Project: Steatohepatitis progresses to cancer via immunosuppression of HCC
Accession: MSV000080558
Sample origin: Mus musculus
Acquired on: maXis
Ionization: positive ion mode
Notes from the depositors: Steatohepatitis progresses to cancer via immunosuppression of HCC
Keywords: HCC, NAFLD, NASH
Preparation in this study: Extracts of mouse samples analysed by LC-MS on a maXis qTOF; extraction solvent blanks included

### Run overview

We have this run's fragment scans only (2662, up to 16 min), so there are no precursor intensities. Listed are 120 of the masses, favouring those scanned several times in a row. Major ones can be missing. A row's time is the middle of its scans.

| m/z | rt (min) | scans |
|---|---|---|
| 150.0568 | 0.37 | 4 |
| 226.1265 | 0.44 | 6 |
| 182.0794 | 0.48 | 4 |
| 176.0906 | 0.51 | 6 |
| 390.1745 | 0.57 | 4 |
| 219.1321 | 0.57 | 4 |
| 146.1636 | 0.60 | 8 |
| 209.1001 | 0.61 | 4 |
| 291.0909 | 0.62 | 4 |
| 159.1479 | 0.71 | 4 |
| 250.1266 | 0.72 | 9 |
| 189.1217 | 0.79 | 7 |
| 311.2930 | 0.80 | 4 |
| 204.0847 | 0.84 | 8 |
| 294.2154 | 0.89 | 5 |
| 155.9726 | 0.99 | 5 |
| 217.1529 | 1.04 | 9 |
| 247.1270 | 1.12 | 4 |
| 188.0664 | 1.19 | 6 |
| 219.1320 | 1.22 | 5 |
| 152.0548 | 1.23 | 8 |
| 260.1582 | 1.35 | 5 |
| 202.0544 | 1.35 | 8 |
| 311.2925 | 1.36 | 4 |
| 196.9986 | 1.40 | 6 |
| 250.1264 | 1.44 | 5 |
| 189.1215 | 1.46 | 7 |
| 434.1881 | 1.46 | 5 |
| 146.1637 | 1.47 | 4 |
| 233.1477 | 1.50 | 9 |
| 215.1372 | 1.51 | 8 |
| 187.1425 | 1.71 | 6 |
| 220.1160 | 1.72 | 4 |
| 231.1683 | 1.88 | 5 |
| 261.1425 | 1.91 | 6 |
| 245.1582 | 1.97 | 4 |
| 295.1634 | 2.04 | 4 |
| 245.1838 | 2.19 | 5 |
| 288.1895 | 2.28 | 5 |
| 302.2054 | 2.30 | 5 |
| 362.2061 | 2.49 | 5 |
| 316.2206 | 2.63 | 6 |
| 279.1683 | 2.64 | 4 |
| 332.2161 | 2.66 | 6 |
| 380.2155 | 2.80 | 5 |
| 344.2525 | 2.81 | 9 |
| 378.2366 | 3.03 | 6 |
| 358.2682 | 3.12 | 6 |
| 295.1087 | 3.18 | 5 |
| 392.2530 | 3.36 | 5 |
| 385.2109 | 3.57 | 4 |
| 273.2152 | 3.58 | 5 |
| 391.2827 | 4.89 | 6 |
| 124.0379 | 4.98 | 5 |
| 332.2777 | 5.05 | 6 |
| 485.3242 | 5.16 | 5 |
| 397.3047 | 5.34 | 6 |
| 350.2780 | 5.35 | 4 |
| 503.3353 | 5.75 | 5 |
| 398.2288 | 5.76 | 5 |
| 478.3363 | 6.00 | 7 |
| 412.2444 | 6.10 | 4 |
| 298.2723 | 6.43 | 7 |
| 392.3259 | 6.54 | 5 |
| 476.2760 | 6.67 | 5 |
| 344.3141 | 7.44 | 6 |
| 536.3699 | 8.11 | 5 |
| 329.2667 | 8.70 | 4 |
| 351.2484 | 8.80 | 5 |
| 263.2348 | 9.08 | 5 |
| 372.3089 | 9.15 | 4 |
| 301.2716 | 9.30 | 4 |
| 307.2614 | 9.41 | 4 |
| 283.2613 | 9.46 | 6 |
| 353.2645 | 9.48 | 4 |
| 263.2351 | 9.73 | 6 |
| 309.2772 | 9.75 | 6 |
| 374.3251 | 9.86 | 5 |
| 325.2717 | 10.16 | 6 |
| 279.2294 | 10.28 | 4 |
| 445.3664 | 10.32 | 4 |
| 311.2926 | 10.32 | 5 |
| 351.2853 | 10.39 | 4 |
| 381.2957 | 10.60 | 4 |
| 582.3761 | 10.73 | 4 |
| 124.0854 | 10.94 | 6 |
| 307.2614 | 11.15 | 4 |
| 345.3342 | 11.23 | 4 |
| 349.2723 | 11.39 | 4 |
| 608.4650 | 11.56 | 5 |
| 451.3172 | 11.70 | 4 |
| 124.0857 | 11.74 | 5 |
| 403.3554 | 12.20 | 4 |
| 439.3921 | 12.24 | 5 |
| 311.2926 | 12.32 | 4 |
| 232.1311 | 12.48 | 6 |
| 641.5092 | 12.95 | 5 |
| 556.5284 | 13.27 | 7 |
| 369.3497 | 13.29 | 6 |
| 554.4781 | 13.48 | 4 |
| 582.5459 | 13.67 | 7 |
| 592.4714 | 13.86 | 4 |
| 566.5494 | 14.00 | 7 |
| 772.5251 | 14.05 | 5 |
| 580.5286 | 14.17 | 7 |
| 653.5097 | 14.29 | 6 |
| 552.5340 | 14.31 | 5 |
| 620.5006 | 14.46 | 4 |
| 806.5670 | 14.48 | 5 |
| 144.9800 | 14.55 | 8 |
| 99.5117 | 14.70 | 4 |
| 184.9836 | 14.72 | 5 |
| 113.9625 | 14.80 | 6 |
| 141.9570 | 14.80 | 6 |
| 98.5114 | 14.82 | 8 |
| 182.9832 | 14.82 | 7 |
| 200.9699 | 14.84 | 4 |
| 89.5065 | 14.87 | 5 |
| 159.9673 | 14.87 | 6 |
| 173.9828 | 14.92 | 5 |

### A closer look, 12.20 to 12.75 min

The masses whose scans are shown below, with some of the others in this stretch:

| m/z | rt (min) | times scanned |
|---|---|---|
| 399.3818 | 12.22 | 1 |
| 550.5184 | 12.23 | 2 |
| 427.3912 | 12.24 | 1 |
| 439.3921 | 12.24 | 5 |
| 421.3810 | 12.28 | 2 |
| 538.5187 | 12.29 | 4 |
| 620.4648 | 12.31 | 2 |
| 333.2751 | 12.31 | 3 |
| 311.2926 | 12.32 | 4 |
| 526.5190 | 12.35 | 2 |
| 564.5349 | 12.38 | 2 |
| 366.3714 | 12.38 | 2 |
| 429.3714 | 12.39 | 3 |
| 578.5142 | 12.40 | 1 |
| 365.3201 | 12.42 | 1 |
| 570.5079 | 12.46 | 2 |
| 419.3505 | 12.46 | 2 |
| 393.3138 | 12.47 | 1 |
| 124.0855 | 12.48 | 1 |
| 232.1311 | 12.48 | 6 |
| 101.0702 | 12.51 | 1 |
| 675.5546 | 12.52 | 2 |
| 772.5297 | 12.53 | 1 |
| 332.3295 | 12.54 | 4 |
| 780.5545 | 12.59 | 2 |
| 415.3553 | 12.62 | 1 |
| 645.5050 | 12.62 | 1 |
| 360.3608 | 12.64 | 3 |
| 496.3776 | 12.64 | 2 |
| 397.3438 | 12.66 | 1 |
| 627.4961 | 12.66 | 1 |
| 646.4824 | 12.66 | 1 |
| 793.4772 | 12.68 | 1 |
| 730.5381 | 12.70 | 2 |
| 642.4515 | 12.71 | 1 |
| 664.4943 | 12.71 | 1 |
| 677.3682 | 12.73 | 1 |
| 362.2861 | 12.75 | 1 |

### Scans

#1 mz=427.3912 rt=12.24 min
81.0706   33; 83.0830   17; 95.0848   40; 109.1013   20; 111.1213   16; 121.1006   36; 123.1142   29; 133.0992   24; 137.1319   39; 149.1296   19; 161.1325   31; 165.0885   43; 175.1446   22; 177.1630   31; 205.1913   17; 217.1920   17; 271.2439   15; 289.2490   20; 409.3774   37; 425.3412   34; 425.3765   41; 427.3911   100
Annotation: C30H51O+; most likely C30H50O as [M+H]+. No structure assigned. Confidence 0.85.
Peak assignments:
427.3911 = precursor
409.3774 = C30H49+
289.2490 = C20H33O+
217.1920 = C16H25+
205.1913 = C15H25+
177.1630 = C13H21+
161.1325 = C12H17+
149.1296 = C11H17+
137.1319 = C10H17+
133.0992 = C10H13+
123.1142 = C9H15+
121.1006 = C9H13+
109.1013 = C8H13+
95.0848 = C7H11+
81.0706 = C6H9+
Structure candidates for C30H50O [M+H]+, most likely first:
40% Friedelin, CC1C(=O)CCC2C1(C)CCC1C2(C)CCC2(C)C3CC(C)(C)CCC3(C)CCC12C
11% 3-Epilupeol, C=C(C)C1CCC2(C)CCC3(C)C(CCC4C5(C)CCC(O)C(C)(C)C5CCC43C)C12
10% Germanicol, CC1(C)C=C2C3CCC4C5(C)CCC(O)C(C)(C)C5CCC4(C)C3(C)CCC2(C)CC1
6% hopenol B, C=C(C)C1CCC2(C)C1CCC1(C)C2CCC2C3(C)CCC(O)C(C)(C)C3CCC21C
33% not listed

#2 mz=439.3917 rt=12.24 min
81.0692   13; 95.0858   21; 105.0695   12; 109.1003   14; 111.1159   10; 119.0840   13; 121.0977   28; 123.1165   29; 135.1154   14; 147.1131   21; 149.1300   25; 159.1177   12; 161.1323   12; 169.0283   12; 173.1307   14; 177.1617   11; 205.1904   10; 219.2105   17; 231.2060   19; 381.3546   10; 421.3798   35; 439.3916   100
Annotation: Composition C31H51O+; not identified further. Confidence 1.00. Likely class: Prenol lipids.
Peak assignments:
439.3916 = precursor
421.3798 = C31H49+
219.2105 = C16H27+
177.1617 = C13H21+
173.1307 = C13H17+
161.1323 = C12H17+
149.1300 = C11H17+
135.1154 = C10H15+
123.1165 = C9H15+
119.0840 = C9H11+
111.1159 = C8H15+
109.1003 = C8H13+
105.0695 = C8H9+
95.0858 = C7H11+
81.0692 = C6H9+

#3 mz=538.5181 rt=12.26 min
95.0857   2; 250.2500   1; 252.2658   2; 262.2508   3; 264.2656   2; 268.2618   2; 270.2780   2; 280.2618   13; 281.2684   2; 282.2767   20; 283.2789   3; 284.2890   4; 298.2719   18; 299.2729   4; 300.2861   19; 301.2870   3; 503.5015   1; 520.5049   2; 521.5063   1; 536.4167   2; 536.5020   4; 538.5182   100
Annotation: Best ion formula, uncertain: C34H68NO3+. Confidence 0.81.
Peak assignments:
538.5182 = precursor
520.5049 = C34H66NO2+
300.2861 = C18H38NO2+
298.2719 = C18H36NO2+
282.2767 = C18H36NO+
280.2618 = C18H34NO+
270.2780 = C17H36NO+
268.2618 = C17H34NO+
264.2656 = C18H34N+
262.2508 = C18H32N+
252.2658 = C17H34N+
250.2500 = C17H32N+
95.0857 = C7H11+

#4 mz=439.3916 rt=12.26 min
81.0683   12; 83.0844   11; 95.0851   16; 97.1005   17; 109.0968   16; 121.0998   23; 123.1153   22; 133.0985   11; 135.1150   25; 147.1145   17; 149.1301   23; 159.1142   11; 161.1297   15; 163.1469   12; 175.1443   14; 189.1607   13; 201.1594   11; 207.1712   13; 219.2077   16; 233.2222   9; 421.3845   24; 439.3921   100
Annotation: Composition C31H51O+; not identified further. Confidence 1.00. Likely class: Prenol lipids.
Peak assignments:
439.3921 = precursor
233.2222 = C17H29+
219.2077 = C16H27+
207.1712 = C14H23O+
189.1607 = C14H21+
163.1469 = C12H19+
161.1297 = C12H17+
159.1142 = C12H15+
149.1301 = C11H17+
147.1145 = C11H15+
135.1150 = C10H15+
133.0985 = C10H13+
123.1153 = C9H15+
121.0998 = C9H13+
97.1005 = C7H13+
95.0851 = C7H11+
83.0844 = C6H11+
81.0683 = C6H9+

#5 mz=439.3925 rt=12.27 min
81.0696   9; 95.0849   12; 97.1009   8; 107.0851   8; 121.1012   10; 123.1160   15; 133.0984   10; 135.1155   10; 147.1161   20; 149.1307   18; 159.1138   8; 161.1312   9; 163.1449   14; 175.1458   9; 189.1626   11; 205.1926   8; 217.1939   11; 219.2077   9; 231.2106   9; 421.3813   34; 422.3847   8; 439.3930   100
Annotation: Composition C31H51O+; not identified further. Confidence 1.00. Likely class: Prenol lipids.
Peak assignments:
439.3930 = precursor
421.3813 = C31H49+
231.2106 = C17H27+
219.2077 = C16H27+
217.1939 = C16H25+
205.1926 = C15H25+
189.1626 = C14H21+
175.1458 = C13H19+
161.1312 = C12H17+
159.1138 = C12H15+
149.1307 = C11H17+
147.1161 = C11H15+
135.1155 = C10H15+
133.0984 = C10H13+
123.1160 = C9H15+
121.1012 = C9H13+
107.0851 = C8H11+
97.1009 = C7H13+
95.0849 = C7H11+
81.0696 = C6H9+

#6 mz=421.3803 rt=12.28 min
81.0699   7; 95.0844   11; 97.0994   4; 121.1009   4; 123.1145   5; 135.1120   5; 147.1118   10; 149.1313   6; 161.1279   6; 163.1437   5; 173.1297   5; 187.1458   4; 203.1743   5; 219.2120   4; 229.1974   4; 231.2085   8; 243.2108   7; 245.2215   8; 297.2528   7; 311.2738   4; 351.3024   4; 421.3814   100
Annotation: Composition C31H49+; not identified further. Confidence 0.93.
Peak assignments:
421.3814 = precursor
351.3024 = C26H39+
311.2738 = C23H35+
297.2528 = C22H33+
243.2108 = C18H27+
231.2085 = C17H27+
187.1458 = C14H19+
173.1297 = C13H17+
149.1313 = C11H17+
123.1145 = C9H15+
121.1009 = C9H13+
97.0994 = C7H13+
95.0844 = C7H11+
81.0699 = C6H9+

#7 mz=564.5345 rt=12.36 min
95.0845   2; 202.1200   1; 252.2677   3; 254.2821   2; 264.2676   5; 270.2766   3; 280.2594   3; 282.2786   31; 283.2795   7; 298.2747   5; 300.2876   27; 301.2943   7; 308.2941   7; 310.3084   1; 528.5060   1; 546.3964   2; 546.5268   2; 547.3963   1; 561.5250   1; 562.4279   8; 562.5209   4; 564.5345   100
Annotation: Best ion formula, uncertain: C36H70NO3+. Confidence 0.65.
Peak assignments:
564.5345 = precursor
310.3084 = C20H40NO+
308.2941 = C20H38NO+
300.2876 = C18H38NO2+
298.2747 = C18H36NO2+
282.2786 = C18H36NO+
280.2594 = C18H34NO+
270.2766 = C17H36NO+
264.2676 = C18H34N+
254.2821 = C17H36N+
252.2677 = C17H34N+
95.0845 = C7H11+

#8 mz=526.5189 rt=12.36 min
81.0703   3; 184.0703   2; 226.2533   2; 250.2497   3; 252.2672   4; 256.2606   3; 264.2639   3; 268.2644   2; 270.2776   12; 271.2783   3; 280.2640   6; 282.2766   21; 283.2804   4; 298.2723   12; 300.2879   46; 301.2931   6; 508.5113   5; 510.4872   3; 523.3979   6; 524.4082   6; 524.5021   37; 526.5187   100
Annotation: Best ion formula, uncertain: C33H68NO3+. Confidence 0.51.
Peak assignments:
526.5187 = precursor
510.4872 = C32H64NO3+
300.2879 = C18H38NO2+
298.2723 = C18H36NO2+
282.2766 = C18H36NO+
280.2640 = C18H34NO+
270.2776 = C17H36NO+
264.2639 = C18H34N+
256.2606 = C16H34NO+
252.2672 = C17H34N+
250.2497 = C17H32N+
226.2533 = C15H32N+
81.0703 = C6H9+

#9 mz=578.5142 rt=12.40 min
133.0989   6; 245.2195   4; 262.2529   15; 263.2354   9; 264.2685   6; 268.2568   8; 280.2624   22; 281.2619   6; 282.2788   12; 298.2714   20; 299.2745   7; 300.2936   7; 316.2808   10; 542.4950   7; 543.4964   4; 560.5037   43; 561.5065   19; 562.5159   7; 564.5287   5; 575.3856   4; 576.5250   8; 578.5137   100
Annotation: C36H68NO4+; most likely C36H67NO4 as [M+H]+. No structure assigned. Confidence 0.94.
Peak assignments:
578.5137 = precursor
560.5037 = C36H66NO3+
316.2808 = C18H38NO3+
298.2714 = C18H36NO2+
282.2788 = C18H36NO+
280.2624 = C18H34NO+
264.2685 = C18H34N+
263.2354 = C18H31O+
262.2529 = C18H32N+
133.0989 = C10H13+

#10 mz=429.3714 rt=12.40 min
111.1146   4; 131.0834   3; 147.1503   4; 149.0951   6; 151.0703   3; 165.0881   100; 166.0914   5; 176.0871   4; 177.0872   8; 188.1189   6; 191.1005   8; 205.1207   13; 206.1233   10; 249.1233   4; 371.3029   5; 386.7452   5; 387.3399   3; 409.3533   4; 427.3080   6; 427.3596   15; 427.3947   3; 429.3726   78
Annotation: Composition C29H49O2+; not identified further. Confidence 0.98.
Peak assignments:
429.3726 = precursor
205.1207 = C13H17O2+
165.0881 = C10H13O2+
149.0951 = C10H13O+

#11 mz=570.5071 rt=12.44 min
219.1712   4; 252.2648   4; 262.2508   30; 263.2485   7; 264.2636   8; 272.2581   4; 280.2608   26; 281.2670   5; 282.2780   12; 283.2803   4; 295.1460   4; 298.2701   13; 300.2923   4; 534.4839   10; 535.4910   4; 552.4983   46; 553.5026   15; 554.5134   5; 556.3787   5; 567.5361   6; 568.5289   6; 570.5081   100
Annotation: C34H68NO5+; most likely C34H67NO5 as [M+H]+. No structure assigned. Confidence 0.93.
Peak assignments:
570.5081 = precursor
552.4983 = C34H66NO4+
534.4839 = C34H64NO3+
298.2701 = C18H36NO2+
282.2780 = C18H36NO+
280.2608 = C18H34NO+
272.2581 = C16H34NO2+
264.2636 = C18H34N+
262.2508 = C18H32N+
252.2648 = C17H34N+
219.1712 = C15H23O+

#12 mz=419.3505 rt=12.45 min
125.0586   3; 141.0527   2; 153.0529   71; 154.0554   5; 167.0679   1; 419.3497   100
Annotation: C27H47O3+; most likely C27H46O3 as [M+H]+. No structure assigned. Confidence 0.91.
Peak assignments:
419.3497 = precursor
153.0529 = C8H9O3+
125.0586 = C7H9O2+
Structure candidates for C27H46O3 [M+H]+, most likely first:
8% CCCCCCCCCCCCCCCCCCCCC1=CC(=O)C=C(OC)C1=O (in silico)
4% COc1c(O)cc(O)cc1CCC(C)CCCC(C)CCCC(C)CCC=C(C)C
88% not listed

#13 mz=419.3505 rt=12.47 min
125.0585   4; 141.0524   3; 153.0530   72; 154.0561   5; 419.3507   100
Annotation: C27H47O3+; most likely C27H46O3 as [M+H]+. No structure assigned. Confidence 0.91.
Peak assignments:
419.3507 = precursor
153.0530 = C8H9O3+
125.0585 = C7H9O2+
Structure candidates for C27H46O3 [M+H]+, most likely first:
8% CCCCCCCCCCCCCCCCCCCCC1=CC(=O)C=C(OC)C1=O (in silico)
4% COc1c(O)cc(O)cc1CCC(C)CCCC(C)CCCC(C)CCC=C(C)C
88% not listed

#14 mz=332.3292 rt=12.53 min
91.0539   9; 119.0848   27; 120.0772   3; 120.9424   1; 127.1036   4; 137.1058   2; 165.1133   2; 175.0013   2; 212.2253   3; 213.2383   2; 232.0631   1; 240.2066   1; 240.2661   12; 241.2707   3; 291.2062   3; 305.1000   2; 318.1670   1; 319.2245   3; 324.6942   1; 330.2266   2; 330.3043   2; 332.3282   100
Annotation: [M]+ of C23H42N; a weak lead is Benzyl-dimethyl-tetradecylammonium, CCCCCCCCCCCCCC[N+](C)(C)Cc1ccccc1 or something close to it. Confidence 0.60.
Peak assignments:
332.3282 = precursor
240.2661 = C16H34N+
119.0848 = C9H11+
91.0539 = C7H7+
Structure candidates for C23H42N [M]+, most likely first:
28% Benzyl-dimethyl-tetradecylammonium, CCCCCCCCCCCCCC[N+](C)(C)Cc1ccccc1
72% not listed

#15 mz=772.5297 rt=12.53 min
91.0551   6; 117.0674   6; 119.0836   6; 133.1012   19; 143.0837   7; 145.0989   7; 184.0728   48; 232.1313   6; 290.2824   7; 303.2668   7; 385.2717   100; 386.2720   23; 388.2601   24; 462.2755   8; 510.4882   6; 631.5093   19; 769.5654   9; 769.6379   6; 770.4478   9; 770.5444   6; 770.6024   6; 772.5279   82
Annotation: Best ion formula, uncertain: C45H75NO7P+. Confidence 0.75. Likely class: Glycerophospholipids.
Peak assignments:
772.5279 = precursor
462.2755 = C26H41NO4P+
303.2668 = C21H35O+
290.2824 = C20H36N+
232.1313 = C14H18NO2+
145.0989 = C11H13+
143.0837 = C11H11+
133.1012 = C10H13+
119.0836 = C9H11+
117.0674 = C9H9+
91.0551 = C7H7+

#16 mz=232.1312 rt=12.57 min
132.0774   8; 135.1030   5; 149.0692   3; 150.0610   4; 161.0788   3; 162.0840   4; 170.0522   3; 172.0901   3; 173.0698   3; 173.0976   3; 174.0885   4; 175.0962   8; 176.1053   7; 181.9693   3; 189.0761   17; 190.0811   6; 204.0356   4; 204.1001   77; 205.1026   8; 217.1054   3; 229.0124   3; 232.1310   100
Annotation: C14H18NO2+; most likely C14H17NO2 as [M+H]+. No structure assigned. A better scan would help confirm this. Confidence 0.76.
Peak assignments:
232.1310 = precursor
204.1001 = C12H14NO2+
176.1053 = C11H14NO+
174.0885 = C11H12NO+
Structure candidates for C14H17NO2 [M+H]+, most likely first:
7% 6-ethoxy-3-ethyl-2-methyl-1H-quinolin-4-one, CCOc1ccc2[nH]c(C)c(CC)c(=O)c2c1
5% 6-ethoxy-2-ethyl-3-methyl-1H-quinolin-4-one, CCOc1ccc2[nH]c(CC)c(C)c(=O)c2c1
88% not listed

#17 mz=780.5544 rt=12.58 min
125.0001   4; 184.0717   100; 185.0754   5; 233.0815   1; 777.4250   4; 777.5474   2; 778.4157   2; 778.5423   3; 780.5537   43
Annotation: Level 3: PC 36:5 | C44H78NO8P | [M+H]+.
Peak assignments:
780.5537 = precursor
184.0717 = C5H15NO4P+
125.0001 = C2H6O4P+

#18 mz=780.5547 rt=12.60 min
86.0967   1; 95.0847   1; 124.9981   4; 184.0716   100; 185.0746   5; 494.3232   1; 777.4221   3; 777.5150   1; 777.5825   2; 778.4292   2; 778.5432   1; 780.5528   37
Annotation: Fragments are those of a phosphatidylcholine. Mass fits PC 36:5, C44H78NO8P, as [M+H]+.
Peak assignments:
780.5528 = precursor
184.0716 = C5H15NO4P+
124.9981 = C2H6O4P+

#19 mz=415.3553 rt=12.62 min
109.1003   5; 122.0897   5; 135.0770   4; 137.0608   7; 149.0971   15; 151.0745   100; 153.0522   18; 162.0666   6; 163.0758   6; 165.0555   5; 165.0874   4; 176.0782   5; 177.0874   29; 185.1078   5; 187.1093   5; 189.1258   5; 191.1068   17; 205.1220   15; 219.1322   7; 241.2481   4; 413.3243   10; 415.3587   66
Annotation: Formula candidates: C23H47N2O4+ 0.09. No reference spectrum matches.

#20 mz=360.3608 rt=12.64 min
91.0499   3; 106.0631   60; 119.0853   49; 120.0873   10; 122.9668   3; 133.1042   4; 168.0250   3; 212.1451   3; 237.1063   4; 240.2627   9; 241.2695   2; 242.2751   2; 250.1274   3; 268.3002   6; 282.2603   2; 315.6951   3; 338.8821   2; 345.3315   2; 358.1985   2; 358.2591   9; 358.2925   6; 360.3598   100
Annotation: Best ion formula, uncertain: C25H46N+. Confidence 0.86. Likely class: Benzene and substituted derivatives.
Peak assignments:
360.3598 = precursor
268.3002 = C18H38N+
119.0853 = C9H11+
106.0631 = C7H8N+

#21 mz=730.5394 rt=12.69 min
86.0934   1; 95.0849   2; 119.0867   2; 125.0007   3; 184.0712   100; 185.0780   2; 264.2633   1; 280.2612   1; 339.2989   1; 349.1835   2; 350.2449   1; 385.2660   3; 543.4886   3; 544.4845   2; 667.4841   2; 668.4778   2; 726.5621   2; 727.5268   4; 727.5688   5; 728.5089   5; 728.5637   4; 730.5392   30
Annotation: C40H77NO8P+; most likely C40H76NO8P as [M+H]+. No structure assigned. Confidence 0.92. Likely class: Glycerophospholipids.
Peak assignments:
730.5392 = precursor
184.0712 = C5H15NO4P+

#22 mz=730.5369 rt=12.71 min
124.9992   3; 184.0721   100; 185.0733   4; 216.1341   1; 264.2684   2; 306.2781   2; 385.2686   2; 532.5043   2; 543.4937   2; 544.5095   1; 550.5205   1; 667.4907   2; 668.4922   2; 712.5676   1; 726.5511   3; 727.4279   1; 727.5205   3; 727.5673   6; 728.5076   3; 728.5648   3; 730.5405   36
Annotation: PC 32:2, C40H76NO8P, [M+H]+; phosphatidylcholine by its class-specific fragments.
Peak assignments:
730.5405 = precursor
184.0721 = C5H15NO4P+

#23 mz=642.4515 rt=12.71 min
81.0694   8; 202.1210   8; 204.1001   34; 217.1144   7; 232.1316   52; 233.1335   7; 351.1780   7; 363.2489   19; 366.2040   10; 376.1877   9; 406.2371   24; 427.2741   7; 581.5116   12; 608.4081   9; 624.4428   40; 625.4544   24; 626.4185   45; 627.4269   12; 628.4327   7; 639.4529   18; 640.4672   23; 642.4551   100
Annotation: Mass differences fit H2O to 624.4428. Formula candidates: C35H64NO9+ 0.70. Top candidate: [M+H]+ of C35H63NO9. Assuming C35H64NO9+: assigned product ions: 628.4327 C34H62NO9+, 626.4185 C34H60NO9+, 624.4428 C35H62NO8+, 608.4081 C34H58NO8+, 406.2371 C19H36NO8+, 363.2489 C22H35O4+, 351.1780 C19H27O6+, 232.1316 C14H18NO2+, 204.1001 C12H14NO2+, 202.1210 C13H16NO+, 81.0694 C6H9+. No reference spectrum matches.

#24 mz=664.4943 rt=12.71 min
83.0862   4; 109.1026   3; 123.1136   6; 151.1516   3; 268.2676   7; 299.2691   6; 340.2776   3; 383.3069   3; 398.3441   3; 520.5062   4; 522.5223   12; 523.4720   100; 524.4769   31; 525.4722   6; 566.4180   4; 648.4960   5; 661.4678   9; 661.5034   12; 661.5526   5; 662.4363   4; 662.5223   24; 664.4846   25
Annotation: Best ion formula, uncertain: C35H71NO8P+. Confidence 0.66. Likely class: Glycerophospholipids.
Peak assignments:
664.4846 = precursor
523.4720 = C33H63O4+
522.5223 = C34H68NO2+
520.5062 = C34H66NO2+
299.2691 = C22H35+

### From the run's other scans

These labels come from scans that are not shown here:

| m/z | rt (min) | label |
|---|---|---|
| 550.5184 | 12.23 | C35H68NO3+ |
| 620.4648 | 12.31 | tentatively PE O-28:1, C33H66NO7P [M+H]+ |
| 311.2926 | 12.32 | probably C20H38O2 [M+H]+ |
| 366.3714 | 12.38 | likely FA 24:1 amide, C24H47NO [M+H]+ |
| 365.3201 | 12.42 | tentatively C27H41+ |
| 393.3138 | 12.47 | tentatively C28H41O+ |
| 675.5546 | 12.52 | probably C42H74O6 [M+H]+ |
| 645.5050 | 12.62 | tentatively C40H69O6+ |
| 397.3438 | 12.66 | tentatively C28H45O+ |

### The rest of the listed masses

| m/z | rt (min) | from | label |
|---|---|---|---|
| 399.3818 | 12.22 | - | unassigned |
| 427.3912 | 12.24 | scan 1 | probably C30H50O [M+H]+ |
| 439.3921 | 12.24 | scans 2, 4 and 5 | C31H51O+ |
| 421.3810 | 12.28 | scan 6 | C31H49+ |
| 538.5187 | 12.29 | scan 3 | tentatively C34H68NO3+ |
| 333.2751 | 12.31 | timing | probably [M+Na]+ of the molecule that gives 311.2926 (C20H38O2) |
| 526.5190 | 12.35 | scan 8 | tentatively C33H68NO3+ |
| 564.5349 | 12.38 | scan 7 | tentatively C36H70NO3+ |
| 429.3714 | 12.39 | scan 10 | C29H49O2+ |
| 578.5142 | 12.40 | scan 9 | probably C36H67NO4 [M+H]+ |
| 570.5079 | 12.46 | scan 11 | probably C34H67NO5 [M+H]+ |
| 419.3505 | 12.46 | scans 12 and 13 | probably C27H46O3 [M+H]+ |
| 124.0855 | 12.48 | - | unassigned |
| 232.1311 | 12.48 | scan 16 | probably C14H17NO2 [M+H]+ |
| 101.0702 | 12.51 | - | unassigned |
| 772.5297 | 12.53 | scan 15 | tentatively C45H75NO7P+ |
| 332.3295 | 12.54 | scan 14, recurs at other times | tentatively Benzyl-dimethyl-tetradecylammonium or an isomer, C23H42N [M]+, usually a lab contaminant (perhaps background, or a peak's tail) |
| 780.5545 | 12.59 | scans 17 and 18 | PC 36:5, C44H78NO8P [M+H]+ |
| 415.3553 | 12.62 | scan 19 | unassigned |
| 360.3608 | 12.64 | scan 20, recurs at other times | tentatively C25H46N+ (perhaps background, or a peak's tail) |
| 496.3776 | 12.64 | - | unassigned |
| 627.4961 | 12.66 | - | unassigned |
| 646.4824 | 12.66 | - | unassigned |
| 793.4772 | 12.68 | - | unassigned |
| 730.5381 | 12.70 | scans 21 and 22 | PC 32:2, C40H76NO8P [M+H]+ |
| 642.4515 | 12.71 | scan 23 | unassigned |
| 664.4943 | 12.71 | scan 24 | tentatively C35H71NO8P+ |
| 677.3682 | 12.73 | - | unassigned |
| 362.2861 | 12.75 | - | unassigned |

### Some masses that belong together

- At 12.32 min, 2 masses probably come from one molecule, C20H38O2: 311.2926 [M+H]+ and 333.2751 [M+Na]+.